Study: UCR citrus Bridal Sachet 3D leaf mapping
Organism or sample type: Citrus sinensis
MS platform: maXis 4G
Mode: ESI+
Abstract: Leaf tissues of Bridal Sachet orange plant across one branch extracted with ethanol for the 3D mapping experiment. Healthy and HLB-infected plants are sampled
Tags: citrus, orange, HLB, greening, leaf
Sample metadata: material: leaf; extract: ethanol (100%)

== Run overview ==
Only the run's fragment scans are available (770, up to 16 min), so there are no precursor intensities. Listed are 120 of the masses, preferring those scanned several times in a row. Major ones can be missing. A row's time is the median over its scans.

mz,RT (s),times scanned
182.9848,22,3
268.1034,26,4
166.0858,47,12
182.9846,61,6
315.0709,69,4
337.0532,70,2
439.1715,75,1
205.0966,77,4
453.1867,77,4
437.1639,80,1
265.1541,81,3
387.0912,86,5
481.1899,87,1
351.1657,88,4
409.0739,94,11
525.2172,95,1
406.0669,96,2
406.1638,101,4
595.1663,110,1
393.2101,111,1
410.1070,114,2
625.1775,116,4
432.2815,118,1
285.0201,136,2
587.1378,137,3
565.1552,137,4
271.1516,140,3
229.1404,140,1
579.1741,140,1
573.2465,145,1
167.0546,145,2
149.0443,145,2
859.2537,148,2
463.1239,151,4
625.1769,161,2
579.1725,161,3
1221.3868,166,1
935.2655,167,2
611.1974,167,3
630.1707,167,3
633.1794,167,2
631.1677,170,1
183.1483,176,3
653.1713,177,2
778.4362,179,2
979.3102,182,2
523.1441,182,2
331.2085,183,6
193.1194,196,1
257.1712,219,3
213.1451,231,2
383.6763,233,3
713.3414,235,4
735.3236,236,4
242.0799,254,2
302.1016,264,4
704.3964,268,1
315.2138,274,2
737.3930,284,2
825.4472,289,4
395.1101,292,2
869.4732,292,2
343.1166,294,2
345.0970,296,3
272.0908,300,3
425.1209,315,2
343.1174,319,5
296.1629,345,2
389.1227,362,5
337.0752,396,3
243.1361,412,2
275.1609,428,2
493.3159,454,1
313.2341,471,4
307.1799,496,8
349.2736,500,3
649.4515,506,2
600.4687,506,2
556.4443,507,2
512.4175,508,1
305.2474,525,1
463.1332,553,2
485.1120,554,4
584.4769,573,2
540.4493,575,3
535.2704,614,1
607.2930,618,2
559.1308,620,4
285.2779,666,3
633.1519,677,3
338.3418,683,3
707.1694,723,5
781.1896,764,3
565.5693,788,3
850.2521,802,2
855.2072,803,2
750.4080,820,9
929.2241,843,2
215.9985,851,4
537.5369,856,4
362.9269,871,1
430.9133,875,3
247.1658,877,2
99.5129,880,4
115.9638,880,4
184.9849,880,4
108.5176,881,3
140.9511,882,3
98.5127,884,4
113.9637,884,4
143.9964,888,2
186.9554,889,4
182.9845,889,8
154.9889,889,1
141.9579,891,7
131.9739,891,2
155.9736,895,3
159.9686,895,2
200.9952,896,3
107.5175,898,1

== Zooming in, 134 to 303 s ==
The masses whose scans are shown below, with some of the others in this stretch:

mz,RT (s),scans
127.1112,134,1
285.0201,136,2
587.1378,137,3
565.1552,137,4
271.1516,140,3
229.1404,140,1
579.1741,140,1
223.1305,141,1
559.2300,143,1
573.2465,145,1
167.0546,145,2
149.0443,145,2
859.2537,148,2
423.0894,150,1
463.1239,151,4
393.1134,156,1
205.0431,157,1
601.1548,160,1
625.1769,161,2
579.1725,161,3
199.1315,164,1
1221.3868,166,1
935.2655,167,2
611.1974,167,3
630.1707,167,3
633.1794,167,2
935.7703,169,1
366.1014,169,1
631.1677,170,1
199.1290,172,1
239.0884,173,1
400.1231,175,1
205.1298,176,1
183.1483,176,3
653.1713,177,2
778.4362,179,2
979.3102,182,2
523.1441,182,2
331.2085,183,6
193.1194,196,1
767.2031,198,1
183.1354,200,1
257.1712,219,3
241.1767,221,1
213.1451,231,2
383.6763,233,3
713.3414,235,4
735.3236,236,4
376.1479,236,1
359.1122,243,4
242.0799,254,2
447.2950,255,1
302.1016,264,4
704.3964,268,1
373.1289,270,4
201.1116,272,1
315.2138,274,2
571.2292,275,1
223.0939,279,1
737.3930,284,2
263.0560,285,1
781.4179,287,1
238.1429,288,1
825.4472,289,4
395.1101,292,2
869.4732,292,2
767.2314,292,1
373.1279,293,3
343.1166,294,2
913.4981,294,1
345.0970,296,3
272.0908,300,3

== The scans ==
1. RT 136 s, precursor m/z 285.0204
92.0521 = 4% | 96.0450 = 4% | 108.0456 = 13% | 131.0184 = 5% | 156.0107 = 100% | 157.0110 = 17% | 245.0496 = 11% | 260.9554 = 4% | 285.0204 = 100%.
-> Likely Sulfachloropyridazine, Nc1ccc(S(=O)(=O)Nc2ccc(Cl)nn2)cc1 or a close isomer (C10H9ClN4O2S, [M+H]+). Confidence 0.82. Likely class: Benzene and substituted derivatives. This scan alone may not settle the call.
Peak assignments:
  m/z 96.0450 C5H6NO+
  m/z 156.0107 C6H6NO2S+
  m/z 285.0204 precursor
Structure candidates for C10H9ClN4O2S [M+H]+, most likely first:
  Sulfachloropyridazine, Nc1ccc(S(=O)(=O)Nc2ccc(Cl)nn2)cc1, p=0.35
  Sulfaclozine, Nc1ccc(S(=O)(=O)Nc2cncc(Cl)n2)cc1, p=0.19
  not listed, p=0.46

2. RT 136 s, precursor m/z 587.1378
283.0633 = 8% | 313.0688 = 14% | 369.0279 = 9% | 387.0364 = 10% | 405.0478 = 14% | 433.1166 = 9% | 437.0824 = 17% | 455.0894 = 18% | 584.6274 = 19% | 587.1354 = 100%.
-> Best ion formula, uncertain: C26H28NaO14+. Confidence 0.55.
Peak assignments:
  m/z 387.0364 C18H11O10+
  m/z 455.0894 C21H20NaO10+
  m/z 587.1354 precursor
Structure candidates for C26H28O14 [M+Na]+, most likely first:
  Isovitexin 2''-O-arabinoside, O=c1cc(-c2ccc(O)cc2)oc2cc(O)c(C3OC(CO)C(O)C(O)C3OC3OCC(O)C(O)C3O)c(O)c12, p=0.15
  O=c1cc(-c2ccc(O)cc2)oc2c(C3OC(CO)C(O)C(O)C3OC3OC(CO)C(O)C3O)c(O)cc(O)c12, p=0.10
  not listed, p=0.75

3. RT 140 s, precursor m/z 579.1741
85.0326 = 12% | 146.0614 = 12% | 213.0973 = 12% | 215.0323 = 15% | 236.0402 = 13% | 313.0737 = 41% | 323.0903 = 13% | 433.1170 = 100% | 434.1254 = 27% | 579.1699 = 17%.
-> Best ion formula, uncertain: C27H31O14+.

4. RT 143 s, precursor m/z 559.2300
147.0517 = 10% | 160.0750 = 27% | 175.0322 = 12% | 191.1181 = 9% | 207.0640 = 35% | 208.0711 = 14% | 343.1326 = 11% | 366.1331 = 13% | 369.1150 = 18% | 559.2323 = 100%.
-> Ion C28H35N2O10+, likely [M+H]+ of C28H34N2O10; structure open. This scan alone may not settle the call. Confidence 0.75.
Peak assignments:
  m/z 160.0750 C10H10NO+
  m/z 191.1181 C11H15N2O+
  m/z 207.0640 C11H11O4+
  m/z 343.1326 C11H23N2O10+
  m/z 366.1331 C21H20NO5+
  m/z 369.1150 C17H21O9+
  m/z 559.2323 precursor
Structure candidates for C28H34N2O10 [M+H]+, most likely first:
  CNCCc1c[nH]c2ccc(OC3OC(COC(=O)C=Cc4cc(OC)c(O)c(OC)c4)C(O)C(O)C3O)cc12 (in silico), p=0.12
  not listed, p=0.88

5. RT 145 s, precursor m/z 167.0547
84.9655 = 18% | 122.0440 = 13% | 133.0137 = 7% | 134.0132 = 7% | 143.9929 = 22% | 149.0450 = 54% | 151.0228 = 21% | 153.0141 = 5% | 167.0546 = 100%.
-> Reads as siloxane background ion. Confidence 0.95.

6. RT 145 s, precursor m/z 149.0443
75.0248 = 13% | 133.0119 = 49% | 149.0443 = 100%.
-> Best ion formula, uncertain: C6H13S2+. This scan alone may not settle the call.

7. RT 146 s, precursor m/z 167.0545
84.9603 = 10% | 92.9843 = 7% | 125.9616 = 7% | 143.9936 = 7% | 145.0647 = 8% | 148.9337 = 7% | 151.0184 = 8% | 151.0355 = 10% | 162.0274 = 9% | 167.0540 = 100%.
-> Best ion formula, uncertain: C5H11O6+. This scan alone may not settle the call.

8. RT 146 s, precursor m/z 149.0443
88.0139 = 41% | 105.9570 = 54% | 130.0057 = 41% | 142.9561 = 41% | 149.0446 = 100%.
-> The ion is C6H13S2+. This scan alone may not settle the call.

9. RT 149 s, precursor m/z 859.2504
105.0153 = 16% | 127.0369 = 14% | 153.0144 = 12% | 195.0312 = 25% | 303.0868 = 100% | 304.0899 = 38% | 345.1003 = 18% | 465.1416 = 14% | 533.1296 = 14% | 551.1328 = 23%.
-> Best ion formula, uncertain: C37H47O23+. Confidence 0.81.
Peak assignments:
  m/z 303.0868 C16H15O6+
  m/z 345.1003 C11H21O12+
Structure candidates for C37H46O23 [M+H]+, most likely first:
  COc1ccc(C2CC(=O)c3c(O)cc(OC4OC(COC5OC(C)C(O)C(O)C5O)C(O)C(O)C4OC4OC(COC(=O)CC(=O)O)C(O)C(O)C4O)cc3O2)cc1O (in silico), p=0.11
  not listed, p=0.89

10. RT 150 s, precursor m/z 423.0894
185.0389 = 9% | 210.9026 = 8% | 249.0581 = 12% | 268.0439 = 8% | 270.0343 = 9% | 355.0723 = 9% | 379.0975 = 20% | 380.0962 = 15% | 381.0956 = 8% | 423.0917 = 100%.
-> Best ion formula, uncertain: C17H20NaO11+. This scan alone may not settle the call.

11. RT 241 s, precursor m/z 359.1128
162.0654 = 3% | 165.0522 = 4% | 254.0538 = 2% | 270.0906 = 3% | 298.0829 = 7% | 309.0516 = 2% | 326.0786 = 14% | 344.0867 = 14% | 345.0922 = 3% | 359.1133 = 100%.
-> Ion C19H19O7+, likely [M+H]+ of C19H18O7; structure open. Confidence 0.80.

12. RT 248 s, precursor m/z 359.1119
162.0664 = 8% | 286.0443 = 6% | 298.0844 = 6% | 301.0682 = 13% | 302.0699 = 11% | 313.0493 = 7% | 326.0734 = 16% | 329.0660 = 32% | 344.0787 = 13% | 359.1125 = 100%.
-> Ion C19H19O7+, likely [M+H]+ of C19H18O7; structure open.

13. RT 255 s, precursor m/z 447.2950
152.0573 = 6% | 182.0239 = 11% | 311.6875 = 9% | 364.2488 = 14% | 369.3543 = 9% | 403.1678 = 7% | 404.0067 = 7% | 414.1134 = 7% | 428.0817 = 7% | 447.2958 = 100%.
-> Best ion formula, uncertain: C21H44NaO8+. This ion alone may not settle the call.

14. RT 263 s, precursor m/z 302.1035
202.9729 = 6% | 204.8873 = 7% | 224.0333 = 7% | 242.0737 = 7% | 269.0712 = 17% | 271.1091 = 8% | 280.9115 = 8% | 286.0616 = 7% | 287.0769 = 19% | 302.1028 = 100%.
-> The ion is C16H16NO5+. This scan alone may not settle the call.

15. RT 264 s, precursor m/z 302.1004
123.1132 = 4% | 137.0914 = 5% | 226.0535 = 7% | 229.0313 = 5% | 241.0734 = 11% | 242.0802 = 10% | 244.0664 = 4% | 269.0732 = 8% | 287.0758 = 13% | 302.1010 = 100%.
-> The ion is C16H16NO5+. This scan alone may not settle the call.

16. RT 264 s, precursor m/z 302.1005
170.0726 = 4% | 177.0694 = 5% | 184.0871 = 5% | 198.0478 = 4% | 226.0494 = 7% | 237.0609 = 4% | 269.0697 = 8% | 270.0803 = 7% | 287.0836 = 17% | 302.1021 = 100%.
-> The ion is C16H16NO5+. This scan alone may not settle the call.

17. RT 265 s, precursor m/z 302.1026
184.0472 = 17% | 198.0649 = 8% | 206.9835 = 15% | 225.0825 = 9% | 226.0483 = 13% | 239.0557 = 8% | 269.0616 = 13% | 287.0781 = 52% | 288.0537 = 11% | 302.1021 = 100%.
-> The ion is C16H16NO5+. This scan alone may not settle the call.

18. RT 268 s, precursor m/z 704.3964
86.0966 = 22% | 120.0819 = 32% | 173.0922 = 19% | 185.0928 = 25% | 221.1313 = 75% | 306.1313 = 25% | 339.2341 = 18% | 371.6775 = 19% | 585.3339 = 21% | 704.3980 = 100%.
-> Ion C34H54N7O9+, likely [M+H]+ of C34H53N7O9; structure open. Confidence 0.83. Likely class: Carboxylic acids and derivatives. This scan alone may not settle the call.
Peak assignments:
  m/z 86.0966 C5H12N+
  m/z 173.0922 C7H13N2O3+
  m/z 185.0928 C8H13N2O3+
  m/z 221.1313 C17H17+
  m/z 585.3339 C30H45N6O6+
  m/z 704.3980 precursor

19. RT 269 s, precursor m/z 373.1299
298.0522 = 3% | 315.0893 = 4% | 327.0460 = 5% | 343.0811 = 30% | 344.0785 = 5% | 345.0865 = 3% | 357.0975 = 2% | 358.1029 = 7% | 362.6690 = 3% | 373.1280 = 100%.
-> Ion C20H21O7+, likely [M+H]+ of C20H20O7; structure open. Confidence 0.80.
Peak assignments:
  m/z 343.0811 C18H15O7+
  m/z 357.0975 C19H17O7+
  m/z 373.1280 precursor

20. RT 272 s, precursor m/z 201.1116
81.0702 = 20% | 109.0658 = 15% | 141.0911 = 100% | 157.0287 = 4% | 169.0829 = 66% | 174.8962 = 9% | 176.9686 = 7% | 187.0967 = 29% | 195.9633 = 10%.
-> Ion C10H17O4+, likely [M+H]+ of C10H16O4; structure open. This scan alone may not settle the call. Confidence 0.84.
Peak assignments:
  m/z 81.0702 C6H9+
  m/z 109.0658 C7H9O+
  m/z 141.0911 C8H13O2+
  m/z 187.0967 C9H15O4+
Structure candidates for C10H16O4 [M+H]+, most likely first:
  dimethyl cyclohexane-1,1-dicarboxylate, COC(=O)C1(C(=O)OC)CCCCC1, p=0.06
  dimethyl cyclohexanedicarboxylate, COC(=O)C1CCC(C(=O)OC)CC1, p=0.06
  not listed, p=0.88

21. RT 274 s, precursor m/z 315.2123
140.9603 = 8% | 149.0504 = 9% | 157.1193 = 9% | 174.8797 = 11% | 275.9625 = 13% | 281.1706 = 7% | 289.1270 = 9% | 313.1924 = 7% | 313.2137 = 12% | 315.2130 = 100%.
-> The ion is C15H32NaO5+. This ion alone may not settle the call.

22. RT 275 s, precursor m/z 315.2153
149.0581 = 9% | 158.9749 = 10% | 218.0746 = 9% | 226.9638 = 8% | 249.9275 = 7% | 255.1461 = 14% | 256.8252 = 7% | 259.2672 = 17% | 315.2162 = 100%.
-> The ion is C15H32NaO5+. This ion alone may not settle the call.

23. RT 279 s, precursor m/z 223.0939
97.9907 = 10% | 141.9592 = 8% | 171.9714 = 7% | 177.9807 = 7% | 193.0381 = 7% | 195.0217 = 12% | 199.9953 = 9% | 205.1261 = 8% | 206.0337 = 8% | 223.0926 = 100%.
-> Best ion formula, uncertain: C10H16NaO4+. This ion alone may not settle the call.

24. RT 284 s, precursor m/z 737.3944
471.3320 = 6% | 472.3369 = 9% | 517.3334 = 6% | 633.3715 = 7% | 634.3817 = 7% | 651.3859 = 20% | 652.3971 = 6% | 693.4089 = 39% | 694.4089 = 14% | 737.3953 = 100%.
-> Best ion formula, uncertain: C43H53N4O7+. This scan alone may not settle the call.

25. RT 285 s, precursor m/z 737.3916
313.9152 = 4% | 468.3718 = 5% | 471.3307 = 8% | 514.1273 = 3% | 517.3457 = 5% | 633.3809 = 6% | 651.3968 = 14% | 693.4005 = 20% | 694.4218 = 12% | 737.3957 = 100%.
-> Best ion formula, uncertain: C43H53N4O7+. This scan alone may not settle the call. Confidence 0.81.
Peak assignments:
  m/z 693.4005 C42H53N4O5+
  m/z 737.3957 precursor

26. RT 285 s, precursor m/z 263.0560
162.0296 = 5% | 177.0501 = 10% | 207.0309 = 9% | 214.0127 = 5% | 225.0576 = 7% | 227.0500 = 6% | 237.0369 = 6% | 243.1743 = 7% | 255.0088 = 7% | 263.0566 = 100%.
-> Reads as siloxane background ion. This scan alone may not settle the call. Confidence 0.93.

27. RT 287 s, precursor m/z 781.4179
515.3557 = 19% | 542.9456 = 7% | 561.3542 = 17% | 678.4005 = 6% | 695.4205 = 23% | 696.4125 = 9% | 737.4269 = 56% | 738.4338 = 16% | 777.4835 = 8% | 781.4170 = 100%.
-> Losses from the precursor: CO2 to 737.4269, C3H2O3 to 695.4205.

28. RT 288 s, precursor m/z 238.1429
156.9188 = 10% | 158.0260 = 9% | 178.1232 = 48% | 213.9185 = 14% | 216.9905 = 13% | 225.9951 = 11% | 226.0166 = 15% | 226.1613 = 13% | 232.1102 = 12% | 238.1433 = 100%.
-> The ion is C13H20NO3+. This scan alone may not settle the call.

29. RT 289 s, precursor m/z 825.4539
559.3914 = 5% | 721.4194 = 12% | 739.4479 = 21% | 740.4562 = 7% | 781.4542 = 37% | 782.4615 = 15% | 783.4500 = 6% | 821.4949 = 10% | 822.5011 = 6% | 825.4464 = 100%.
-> Losses from the precursor: C3H2O3 to 739.4479.

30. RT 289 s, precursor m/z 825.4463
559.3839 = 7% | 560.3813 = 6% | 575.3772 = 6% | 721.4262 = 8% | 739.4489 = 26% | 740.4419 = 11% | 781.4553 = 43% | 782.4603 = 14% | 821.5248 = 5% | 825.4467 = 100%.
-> Losses from the precursor: CO2 to 781.4553, C3H2O3 to 739.4489.

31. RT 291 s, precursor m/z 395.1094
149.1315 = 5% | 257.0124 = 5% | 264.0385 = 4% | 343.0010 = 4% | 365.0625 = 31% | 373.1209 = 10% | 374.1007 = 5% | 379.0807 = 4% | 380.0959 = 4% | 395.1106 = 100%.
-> Best ion formula, uncertain: C20H20NaO7+.

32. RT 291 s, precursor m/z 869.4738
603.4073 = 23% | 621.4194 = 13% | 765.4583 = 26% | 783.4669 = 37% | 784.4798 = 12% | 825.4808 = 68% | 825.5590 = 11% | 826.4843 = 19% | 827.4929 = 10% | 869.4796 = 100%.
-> Losses from the precursor: CO2 to 825.4808, C3H2O3 to 783.4669.

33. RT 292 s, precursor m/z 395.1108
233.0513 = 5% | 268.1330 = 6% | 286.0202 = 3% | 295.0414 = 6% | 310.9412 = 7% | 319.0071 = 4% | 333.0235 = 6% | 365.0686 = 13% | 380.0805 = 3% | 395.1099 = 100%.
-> Best ion formula, uncertain: C20H20NaO7+. This scan alone may not settle the call.

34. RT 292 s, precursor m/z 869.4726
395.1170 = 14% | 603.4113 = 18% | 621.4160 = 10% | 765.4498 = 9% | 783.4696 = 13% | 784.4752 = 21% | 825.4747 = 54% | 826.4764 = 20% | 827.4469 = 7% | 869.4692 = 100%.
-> Losses from the precursor: CO2 to 825.4747, C3H2O3 to 783.4696.

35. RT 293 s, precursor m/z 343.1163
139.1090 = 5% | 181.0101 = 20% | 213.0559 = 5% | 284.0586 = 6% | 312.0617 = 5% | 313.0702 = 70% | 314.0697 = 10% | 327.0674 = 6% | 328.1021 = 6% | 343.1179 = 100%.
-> [M+H]+ of C19H18O6; a weak lead is 6-Demethoxytangeretin, COc1ccc(-c2cc(=O)c3c(OC)cc(OC)c(OC)c3o2)cc1 or something close to it. Confidence 0.56. Likely class: Flavonoids.
Peak assignments:
  m/z 213.0559 C13H9O3+
  m/z 313.0702 C17H13O6+
  m/z 343.1179 precursor
Structure candidates for C19H18O6 [M+H]+, most likely first:
  6-Demethoxytangeretin, COc1ccc(-c2cc(=O)c3c(OC)cc(OC)c(OC)c3o2)cc1, p=0.45
  Scutellarein tetramethyl ether, COc1ccc(-c2cc(=O)c3c(OC)c(OC)c(OC)cc3o2)cc1, p=0.04
  not listed, p=0.51

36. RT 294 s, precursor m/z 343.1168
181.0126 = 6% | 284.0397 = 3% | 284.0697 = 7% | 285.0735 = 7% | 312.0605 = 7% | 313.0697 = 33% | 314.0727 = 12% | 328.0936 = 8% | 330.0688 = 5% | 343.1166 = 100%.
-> Ion C19H19O6+, likely [M+H]+ of C19H18O6; structure open. This scan alone may not settle the call. Confidence 0.85.
Peak assignments:
  m/z 181.0126 C8H5O5+
  m/z 285.0735 C16H13O5+
  m/z 313.0697 C17H13O6+
  m/z 343.1166 precursor
Structure candidates for C19H18O6 [M+H]+, most likely first:
  6-Demethoxytangeretin, COc1ccc(-c2cc(=O)c3c(OC)cc(OC)c(OC)c3o2)cc1, p=0.12
  not listed, p=0.88

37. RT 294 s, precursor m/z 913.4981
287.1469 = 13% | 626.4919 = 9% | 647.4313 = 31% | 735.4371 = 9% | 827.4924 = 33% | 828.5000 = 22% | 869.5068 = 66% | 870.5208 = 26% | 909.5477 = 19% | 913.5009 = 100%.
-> Losses from the precursor: CO2 to 869.5068, C3H2O3 to 827.4924.

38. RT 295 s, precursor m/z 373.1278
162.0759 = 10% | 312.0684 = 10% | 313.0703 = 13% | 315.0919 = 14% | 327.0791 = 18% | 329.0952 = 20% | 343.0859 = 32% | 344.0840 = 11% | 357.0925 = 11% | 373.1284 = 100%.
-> Ion C20H21O7+, likely [M+H]+ of C20H20O7; structure open.

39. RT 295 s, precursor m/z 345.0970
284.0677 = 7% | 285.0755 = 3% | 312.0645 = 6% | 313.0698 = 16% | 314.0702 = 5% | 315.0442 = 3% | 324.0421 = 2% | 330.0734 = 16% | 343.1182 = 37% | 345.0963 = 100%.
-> Ion C18H17O7+, likely [M+H]+ of C18H16O7; structure open. This scan alone may not settle the call. Confidence 0.75.
Peak assignments:
  m/z 285.0755 C16H13O5+
  m/z 313.0698 C17H13O6+
  m/z 345.0963 precursor

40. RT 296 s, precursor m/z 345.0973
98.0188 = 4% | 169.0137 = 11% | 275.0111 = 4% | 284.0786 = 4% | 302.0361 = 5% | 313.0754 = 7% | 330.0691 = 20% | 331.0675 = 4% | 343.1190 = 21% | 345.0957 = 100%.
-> Ion C18H17O7+, likely [M+H]+ of C18H16O7; structure open.

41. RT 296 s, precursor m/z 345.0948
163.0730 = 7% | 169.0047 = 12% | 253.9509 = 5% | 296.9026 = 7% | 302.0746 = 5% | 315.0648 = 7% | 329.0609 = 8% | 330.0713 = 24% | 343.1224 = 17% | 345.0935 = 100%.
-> The ion is C18H17O7+. This scan alone may not settle the call.

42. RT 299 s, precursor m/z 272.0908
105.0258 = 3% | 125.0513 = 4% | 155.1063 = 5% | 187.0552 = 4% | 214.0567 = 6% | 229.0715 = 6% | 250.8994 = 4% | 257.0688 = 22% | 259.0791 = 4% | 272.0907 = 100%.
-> Best ion formula, uncertain: C15H14NO4+. This scan alone may not settle the call.

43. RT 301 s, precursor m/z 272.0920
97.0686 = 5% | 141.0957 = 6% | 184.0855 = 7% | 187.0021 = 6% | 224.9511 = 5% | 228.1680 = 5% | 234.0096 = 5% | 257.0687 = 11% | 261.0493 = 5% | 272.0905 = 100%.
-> Best ion formula, uncertain: C15H14NO4+. This scan alone may not settle the call.

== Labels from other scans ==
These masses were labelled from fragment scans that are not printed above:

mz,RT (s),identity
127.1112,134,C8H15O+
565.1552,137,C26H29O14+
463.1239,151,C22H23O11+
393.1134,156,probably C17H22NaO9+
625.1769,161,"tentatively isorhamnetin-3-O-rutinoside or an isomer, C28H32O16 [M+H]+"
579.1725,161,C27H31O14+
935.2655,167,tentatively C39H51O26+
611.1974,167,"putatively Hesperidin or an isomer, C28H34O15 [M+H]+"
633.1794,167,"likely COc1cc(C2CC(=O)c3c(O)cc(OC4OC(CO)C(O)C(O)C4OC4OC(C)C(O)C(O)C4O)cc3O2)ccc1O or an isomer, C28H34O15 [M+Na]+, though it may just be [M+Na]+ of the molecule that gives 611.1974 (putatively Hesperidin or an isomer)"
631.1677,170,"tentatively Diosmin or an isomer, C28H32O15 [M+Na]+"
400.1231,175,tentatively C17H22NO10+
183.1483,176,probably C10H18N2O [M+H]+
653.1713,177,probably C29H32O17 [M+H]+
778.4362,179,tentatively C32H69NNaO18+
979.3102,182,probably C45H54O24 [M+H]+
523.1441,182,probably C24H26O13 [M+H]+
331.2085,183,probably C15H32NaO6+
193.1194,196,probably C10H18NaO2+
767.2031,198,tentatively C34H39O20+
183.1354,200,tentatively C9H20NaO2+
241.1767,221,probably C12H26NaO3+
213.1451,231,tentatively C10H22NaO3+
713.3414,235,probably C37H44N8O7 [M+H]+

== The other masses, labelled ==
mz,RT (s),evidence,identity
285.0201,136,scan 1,"likely Sulfachloropyridazine or an isomer, C10H9ClN4O2S [M+H]+, often an added standard"
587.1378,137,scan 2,tentatively C26H28NaO14+
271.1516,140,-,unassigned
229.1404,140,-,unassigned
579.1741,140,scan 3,tentatively C27H31O14+
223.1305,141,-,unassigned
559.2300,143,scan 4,probably C28H34N2O10 [M+H]+
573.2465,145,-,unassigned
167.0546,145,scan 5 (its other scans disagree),probably a siloxane background ion
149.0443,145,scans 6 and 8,tentatively C6H13S2+
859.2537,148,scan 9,tentatively C37H47O23+
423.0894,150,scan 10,tentatively C17H20NaO11+
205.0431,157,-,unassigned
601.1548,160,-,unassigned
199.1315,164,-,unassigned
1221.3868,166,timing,probably [2M+H]+ of the molecule that gives 611.1974 (putatively Hesperidin or an isomer)
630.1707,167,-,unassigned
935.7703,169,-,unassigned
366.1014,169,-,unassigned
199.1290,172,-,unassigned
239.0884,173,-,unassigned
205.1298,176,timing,probably [M+Na]+ of the molecule that gives 183.1483 (C10H18N2O)
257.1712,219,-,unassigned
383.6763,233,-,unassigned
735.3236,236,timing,probably [M+Na]+ of the molecule that gives 713.3414 (C37H44N8O7)
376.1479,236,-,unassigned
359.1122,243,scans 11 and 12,probably C19H18O7 [M+H]+
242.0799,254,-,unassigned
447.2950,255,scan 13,tentatively C21H44NaO8+
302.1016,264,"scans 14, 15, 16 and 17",probably C16H16NO5+
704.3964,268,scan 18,probably C34H53N7O9 [M+H]+
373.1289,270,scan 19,probably C20H20O7 [M+H]+
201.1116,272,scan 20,probably C10H16O4 [M+H]+
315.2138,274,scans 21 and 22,probably C15H32NaO5+
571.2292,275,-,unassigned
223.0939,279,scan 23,tentatively C10H16NaO4+
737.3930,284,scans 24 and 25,tentatively C43H53N4O7+
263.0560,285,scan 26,probably a siloxane background ion
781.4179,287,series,"probably a PEG-type polymer or detergent, one of a series 44.026 Da apart in neutral mass"
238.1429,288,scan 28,probably C13H20NO3+
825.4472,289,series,"probably a PEG-type polymer or detergent, one of a series 44.026 Da apart in neutral mass"
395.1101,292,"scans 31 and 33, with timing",probably [M+Na]+ of the molecule that gives 373.1279 (C20H20O7)
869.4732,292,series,"probably a PEG-type polymer or detergent, one of a series 44.026 Da apart in neutral mass"
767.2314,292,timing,probably [2M+Na]+ of the molecule that gives 373.1279 (C20H20O7)
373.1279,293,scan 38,probably C20H20O7 [M+H]+
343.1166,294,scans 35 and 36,"tentatively 6-Demethoxytangeretin or an isomer, C19H18O6 [M+H]+"
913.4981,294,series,"probably a PEG-type polymer or detergent, one of a series 44.026 Da apart in neutral mass"
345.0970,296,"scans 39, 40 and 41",probably C18H16O7 [M+H]+
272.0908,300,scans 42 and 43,tentatively C15H14NO4+

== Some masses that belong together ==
- At 167 s, 2 masses probably come from one molecule, putatively Hesperidin or an isomer (C28H34O15): 611.1974 [M+H]+ and 1221.3868 [2M+H]+.
- At 176 s, 2 masses probably come from one molecule, C10H18N2O: 183.1483 [M+H]+ and 205.1298 [M+Na]+.
- At 235 s, 2 masses probably come from one molecule, C37H44N8O7: 713.3414 [M+H]+ and 735.3236 [M+Na]+.
- At 293 s, 3 masses probably come from one molecule, C20H20O7: 373.1279 [M+H]+, 395.1101 [M+Na]+ and 767.2314 [2M+Na]+.